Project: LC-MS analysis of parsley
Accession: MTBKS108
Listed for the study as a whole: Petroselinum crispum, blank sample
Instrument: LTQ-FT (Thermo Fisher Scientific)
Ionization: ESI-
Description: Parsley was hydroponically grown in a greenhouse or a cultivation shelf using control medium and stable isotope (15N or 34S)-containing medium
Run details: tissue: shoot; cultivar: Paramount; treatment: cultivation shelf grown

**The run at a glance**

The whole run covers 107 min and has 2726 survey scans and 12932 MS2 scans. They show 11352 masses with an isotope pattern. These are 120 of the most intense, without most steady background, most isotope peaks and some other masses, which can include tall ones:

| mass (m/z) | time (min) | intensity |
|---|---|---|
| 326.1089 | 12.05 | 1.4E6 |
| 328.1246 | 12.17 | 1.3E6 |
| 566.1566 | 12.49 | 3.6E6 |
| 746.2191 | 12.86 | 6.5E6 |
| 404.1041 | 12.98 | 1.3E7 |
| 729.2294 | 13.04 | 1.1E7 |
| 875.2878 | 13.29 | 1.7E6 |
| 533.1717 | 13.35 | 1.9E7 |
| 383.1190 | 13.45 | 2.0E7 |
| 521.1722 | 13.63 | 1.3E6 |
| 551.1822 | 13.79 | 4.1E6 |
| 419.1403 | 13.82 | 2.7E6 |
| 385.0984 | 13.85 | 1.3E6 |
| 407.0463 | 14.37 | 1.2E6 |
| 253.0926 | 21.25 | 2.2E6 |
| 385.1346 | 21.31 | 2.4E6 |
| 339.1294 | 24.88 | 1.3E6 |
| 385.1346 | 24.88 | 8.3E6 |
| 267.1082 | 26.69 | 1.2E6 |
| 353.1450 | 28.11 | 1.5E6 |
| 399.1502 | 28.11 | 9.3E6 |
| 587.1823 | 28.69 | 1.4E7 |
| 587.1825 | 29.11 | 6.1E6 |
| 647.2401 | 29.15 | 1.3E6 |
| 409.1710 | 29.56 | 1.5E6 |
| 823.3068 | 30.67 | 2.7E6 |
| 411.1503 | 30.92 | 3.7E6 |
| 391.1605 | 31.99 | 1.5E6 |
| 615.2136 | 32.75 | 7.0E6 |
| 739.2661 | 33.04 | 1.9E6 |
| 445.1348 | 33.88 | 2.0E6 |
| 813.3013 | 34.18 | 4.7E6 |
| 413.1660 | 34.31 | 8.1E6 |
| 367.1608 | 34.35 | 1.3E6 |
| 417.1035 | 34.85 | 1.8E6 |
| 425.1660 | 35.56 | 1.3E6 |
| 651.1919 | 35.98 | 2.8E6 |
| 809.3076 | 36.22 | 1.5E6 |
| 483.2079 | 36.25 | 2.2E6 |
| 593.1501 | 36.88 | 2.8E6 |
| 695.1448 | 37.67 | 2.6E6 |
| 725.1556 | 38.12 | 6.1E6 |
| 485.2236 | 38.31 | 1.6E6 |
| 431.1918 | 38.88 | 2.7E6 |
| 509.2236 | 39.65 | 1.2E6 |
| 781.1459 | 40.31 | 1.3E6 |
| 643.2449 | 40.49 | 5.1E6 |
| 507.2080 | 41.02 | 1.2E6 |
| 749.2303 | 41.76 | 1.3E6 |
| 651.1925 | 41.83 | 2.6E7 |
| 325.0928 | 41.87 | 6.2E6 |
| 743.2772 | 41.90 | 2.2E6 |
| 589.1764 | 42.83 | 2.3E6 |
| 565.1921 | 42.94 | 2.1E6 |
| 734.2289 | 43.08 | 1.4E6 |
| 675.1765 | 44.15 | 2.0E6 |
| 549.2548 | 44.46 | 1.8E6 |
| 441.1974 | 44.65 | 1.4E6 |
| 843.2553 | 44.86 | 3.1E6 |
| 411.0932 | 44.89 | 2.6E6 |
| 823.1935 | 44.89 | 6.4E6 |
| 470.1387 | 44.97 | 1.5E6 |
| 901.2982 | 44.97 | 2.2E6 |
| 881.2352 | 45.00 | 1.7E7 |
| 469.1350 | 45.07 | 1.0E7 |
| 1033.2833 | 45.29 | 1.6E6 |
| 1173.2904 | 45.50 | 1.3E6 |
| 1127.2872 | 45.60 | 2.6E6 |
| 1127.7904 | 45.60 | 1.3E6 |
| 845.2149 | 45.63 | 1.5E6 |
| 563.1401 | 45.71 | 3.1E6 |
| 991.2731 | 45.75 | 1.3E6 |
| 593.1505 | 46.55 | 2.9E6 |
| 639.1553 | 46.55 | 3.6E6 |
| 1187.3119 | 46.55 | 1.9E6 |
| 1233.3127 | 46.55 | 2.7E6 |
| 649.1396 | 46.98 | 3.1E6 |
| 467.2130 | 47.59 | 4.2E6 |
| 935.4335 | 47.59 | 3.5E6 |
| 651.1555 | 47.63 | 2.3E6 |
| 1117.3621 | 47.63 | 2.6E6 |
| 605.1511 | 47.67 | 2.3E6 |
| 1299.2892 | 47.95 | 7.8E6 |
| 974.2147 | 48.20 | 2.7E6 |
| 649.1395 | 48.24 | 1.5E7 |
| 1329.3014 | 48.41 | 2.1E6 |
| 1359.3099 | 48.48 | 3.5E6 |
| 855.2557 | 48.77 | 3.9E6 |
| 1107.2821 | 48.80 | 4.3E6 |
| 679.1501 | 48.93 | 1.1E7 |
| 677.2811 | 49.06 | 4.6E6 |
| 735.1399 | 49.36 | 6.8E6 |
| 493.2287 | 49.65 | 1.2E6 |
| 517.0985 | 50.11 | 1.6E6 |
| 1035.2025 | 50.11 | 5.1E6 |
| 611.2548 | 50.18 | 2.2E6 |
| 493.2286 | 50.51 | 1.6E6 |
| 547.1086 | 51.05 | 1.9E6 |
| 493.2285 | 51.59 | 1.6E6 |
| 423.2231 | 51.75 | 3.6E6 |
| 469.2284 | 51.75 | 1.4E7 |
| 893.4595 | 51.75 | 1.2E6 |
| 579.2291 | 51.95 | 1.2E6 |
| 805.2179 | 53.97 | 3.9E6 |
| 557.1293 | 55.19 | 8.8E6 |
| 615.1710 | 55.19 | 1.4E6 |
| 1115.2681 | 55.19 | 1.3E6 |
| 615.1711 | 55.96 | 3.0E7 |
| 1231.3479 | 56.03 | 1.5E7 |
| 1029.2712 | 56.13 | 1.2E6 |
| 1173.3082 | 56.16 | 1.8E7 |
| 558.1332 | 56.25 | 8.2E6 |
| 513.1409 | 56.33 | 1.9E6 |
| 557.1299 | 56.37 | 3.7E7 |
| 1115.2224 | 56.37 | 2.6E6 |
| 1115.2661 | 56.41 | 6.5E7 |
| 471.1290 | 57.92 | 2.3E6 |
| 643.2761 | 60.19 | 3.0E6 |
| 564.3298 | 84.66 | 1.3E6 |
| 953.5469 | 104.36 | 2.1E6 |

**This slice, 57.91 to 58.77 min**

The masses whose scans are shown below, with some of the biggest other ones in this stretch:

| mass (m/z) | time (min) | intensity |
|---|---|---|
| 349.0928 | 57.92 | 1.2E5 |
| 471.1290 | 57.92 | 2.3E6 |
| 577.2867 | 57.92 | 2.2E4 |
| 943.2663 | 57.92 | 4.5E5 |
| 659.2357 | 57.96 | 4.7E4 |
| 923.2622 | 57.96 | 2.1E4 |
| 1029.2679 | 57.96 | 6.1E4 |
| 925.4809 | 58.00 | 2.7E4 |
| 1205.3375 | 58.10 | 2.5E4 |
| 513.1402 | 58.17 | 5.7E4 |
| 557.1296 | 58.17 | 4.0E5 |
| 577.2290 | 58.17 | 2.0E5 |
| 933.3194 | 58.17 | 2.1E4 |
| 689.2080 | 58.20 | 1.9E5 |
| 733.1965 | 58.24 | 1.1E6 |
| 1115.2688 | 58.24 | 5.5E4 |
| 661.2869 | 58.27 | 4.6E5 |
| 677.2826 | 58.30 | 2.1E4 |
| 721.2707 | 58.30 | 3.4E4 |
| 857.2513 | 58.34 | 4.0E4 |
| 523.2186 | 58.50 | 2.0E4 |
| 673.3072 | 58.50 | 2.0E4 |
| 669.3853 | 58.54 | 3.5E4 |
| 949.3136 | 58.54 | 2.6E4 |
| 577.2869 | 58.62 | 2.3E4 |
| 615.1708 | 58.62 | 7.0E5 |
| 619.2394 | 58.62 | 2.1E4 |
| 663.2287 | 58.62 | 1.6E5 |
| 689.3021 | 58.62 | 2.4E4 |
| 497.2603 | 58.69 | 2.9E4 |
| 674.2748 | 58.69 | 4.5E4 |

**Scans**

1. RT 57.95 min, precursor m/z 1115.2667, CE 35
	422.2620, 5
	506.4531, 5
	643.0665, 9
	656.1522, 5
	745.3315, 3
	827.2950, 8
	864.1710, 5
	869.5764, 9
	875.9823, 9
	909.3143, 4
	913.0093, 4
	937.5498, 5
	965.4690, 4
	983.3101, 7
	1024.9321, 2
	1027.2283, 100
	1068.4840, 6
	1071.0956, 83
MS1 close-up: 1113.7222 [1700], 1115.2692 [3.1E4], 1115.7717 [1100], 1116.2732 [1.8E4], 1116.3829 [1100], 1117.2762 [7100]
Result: Best ion formula, uncertain: C54H51O26-. Another ion of the same compound would help confirm this.

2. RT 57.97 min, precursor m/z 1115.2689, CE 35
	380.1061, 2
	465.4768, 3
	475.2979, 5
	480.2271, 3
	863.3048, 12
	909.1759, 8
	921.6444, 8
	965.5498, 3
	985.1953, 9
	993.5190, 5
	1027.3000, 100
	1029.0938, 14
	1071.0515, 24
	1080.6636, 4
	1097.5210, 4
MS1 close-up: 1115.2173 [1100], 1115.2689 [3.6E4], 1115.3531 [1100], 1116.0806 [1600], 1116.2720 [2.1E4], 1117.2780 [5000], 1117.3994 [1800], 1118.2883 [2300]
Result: Best ion formula, uncertain: C54H51O26-. Another ion of the same compound would help confirm this. Some main peaks are unassigned, so the spectrum may be mixed.

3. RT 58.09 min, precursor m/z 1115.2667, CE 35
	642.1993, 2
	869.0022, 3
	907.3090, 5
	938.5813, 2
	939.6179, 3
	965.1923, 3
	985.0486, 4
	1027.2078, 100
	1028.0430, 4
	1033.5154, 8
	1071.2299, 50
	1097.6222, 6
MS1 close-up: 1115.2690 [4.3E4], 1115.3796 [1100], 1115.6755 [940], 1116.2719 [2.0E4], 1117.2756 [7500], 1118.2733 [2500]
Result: Best ion formula, uncertain: C54H51O26-. Another ion of the same compound would help confirm this.

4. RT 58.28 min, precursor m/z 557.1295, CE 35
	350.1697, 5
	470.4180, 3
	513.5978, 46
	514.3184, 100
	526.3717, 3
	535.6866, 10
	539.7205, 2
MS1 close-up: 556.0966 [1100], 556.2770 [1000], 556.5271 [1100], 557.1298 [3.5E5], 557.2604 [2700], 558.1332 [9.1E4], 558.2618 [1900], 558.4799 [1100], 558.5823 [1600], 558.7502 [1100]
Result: Best ion formula, uncertain: C27H25O13-. A better scan would help confirm this. Some main peaks are unassigned, so the spectrum may be mixed.

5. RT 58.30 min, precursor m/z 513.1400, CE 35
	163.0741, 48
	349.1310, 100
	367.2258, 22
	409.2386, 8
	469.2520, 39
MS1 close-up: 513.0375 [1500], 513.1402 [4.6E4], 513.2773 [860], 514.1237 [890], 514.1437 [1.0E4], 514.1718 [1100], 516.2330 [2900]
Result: Ion formula C26H25O11-; adduct and structure open. A better scan would help confirm this. Some main peaks are unassigned, so the spectrum may be mixed.

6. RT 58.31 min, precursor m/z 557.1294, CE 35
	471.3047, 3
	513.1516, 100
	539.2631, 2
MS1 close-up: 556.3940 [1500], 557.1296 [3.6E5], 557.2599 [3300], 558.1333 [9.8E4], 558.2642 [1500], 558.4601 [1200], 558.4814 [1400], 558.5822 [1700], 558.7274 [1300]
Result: Best ion formula, uncertain: C27H25O13-. A better scan would help confirm this. Some main peaks are unassigned, so the spectrum may be mixed.

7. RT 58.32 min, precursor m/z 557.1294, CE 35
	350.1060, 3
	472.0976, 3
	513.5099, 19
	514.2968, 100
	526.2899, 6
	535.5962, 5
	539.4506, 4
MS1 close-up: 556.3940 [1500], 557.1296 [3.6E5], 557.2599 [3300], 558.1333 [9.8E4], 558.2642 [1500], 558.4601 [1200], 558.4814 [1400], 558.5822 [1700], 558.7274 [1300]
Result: Best ion formula, uncertain: C27H25O13-. A better scan would help confirm this. Some main peaks are unassigned, so the spectrum may be mixed.

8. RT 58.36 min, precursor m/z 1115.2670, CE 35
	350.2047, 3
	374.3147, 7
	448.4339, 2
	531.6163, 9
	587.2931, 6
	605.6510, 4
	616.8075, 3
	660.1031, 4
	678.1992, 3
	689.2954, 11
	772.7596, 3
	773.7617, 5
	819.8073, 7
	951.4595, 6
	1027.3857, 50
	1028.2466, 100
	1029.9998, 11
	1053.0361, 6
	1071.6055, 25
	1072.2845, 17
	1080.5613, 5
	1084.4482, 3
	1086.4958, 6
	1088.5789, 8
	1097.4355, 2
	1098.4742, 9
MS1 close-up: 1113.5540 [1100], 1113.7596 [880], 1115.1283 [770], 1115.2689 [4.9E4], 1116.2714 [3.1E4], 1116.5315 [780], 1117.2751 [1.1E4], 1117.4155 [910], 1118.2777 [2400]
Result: Best ion formula, uncertain: C54H51O26-.

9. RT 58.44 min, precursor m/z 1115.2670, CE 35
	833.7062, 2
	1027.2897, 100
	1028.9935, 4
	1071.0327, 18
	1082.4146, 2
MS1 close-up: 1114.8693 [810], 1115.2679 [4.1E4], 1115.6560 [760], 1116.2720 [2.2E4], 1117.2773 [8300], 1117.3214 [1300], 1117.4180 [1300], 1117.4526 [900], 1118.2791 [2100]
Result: Best ion formula, uncertain: C54H51O26-. Another ion of the same compound would help confirm this.

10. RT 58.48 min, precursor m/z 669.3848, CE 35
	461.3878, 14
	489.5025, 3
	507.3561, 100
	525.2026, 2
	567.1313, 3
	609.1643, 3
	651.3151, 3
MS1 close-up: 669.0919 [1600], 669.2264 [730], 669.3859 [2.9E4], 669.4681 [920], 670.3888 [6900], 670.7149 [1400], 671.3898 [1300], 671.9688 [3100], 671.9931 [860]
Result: Best ion formula, uncertain: C35H57O12-.

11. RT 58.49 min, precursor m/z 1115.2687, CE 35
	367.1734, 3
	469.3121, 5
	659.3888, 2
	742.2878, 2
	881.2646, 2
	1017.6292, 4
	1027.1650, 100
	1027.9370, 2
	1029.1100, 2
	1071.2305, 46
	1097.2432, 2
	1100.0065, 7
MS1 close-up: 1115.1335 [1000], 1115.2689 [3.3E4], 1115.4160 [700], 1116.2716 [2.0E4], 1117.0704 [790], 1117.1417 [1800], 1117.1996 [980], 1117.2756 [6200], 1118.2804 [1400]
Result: Best ion formula, uncertain: C54H51O26-. Another ion of the same compound would help confirm this. Some main peaks are unassigned, so the spectrum may be mixed.

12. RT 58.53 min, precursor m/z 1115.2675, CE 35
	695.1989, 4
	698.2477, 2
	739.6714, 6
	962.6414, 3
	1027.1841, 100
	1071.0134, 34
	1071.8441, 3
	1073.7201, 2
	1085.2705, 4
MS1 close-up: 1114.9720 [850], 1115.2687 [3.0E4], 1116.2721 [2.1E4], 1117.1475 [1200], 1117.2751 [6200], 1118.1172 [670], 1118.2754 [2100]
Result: Best ion formula, uncertain: C54H51O26-. Another ion of the same compound would help confirm this.

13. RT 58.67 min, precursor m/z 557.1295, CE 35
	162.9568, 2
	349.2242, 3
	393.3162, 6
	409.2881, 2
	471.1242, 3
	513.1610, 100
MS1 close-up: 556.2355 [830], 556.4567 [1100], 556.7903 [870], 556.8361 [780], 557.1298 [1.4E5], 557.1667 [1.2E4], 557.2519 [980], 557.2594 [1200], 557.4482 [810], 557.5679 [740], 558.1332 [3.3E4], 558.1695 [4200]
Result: Best ion formula, uncertain: C27H25O13-. A better scan would help confirm this. Some main peaks are unassigned, so the spectrum may be mixed.

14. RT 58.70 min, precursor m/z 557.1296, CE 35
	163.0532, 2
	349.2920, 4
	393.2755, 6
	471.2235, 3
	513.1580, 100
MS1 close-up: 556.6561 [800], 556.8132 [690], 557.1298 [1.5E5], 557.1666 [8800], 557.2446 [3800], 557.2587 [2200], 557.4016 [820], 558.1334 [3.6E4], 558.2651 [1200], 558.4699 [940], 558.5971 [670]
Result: Best ion formula, uncertain: C27H25O13-. A better scan would help confirm this. Some main peaks are unassigned, so the spectrum may be mixed.

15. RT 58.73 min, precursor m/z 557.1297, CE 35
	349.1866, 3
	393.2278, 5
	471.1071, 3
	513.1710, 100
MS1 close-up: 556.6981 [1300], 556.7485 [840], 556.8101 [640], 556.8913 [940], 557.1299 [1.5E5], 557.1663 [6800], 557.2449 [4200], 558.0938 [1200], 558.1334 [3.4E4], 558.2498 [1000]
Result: Best ion formula, uncertain: C27H25O13-. A better scan would help confirm this. Some main peaks are unassigned, so the spectrum may be mixed.

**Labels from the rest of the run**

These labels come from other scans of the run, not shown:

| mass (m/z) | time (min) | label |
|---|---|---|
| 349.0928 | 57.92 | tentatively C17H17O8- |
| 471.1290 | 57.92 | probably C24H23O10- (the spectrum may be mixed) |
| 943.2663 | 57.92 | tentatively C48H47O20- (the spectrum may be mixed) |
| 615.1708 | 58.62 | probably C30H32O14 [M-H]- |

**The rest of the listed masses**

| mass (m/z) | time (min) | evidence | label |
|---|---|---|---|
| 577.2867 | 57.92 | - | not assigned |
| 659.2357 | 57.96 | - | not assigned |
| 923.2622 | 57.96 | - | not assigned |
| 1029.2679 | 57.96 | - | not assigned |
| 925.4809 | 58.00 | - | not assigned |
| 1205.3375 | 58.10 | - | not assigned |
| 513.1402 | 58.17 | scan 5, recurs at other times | probably C26H25O11- (the spectrum may be mixed) (perhaps background, or a peak's tail) |
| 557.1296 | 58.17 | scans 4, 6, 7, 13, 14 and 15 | tentatively C27H25O13- (the spectrum may be mixed) |
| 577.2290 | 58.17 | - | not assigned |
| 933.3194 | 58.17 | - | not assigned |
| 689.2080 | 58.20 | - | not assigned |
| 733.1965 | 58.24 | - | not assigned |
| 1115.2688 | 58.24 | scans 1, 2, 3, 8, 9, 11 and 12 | tentatively C54H51O26- |
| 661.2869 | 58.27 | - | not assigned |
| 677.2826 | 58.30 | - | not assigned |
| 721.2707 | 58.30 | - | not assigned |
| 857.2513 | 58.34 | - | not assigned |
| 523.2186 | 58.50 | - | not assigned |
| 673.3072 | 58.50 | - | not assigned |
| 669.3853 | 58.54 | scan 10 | tentatively C35H57O12- |
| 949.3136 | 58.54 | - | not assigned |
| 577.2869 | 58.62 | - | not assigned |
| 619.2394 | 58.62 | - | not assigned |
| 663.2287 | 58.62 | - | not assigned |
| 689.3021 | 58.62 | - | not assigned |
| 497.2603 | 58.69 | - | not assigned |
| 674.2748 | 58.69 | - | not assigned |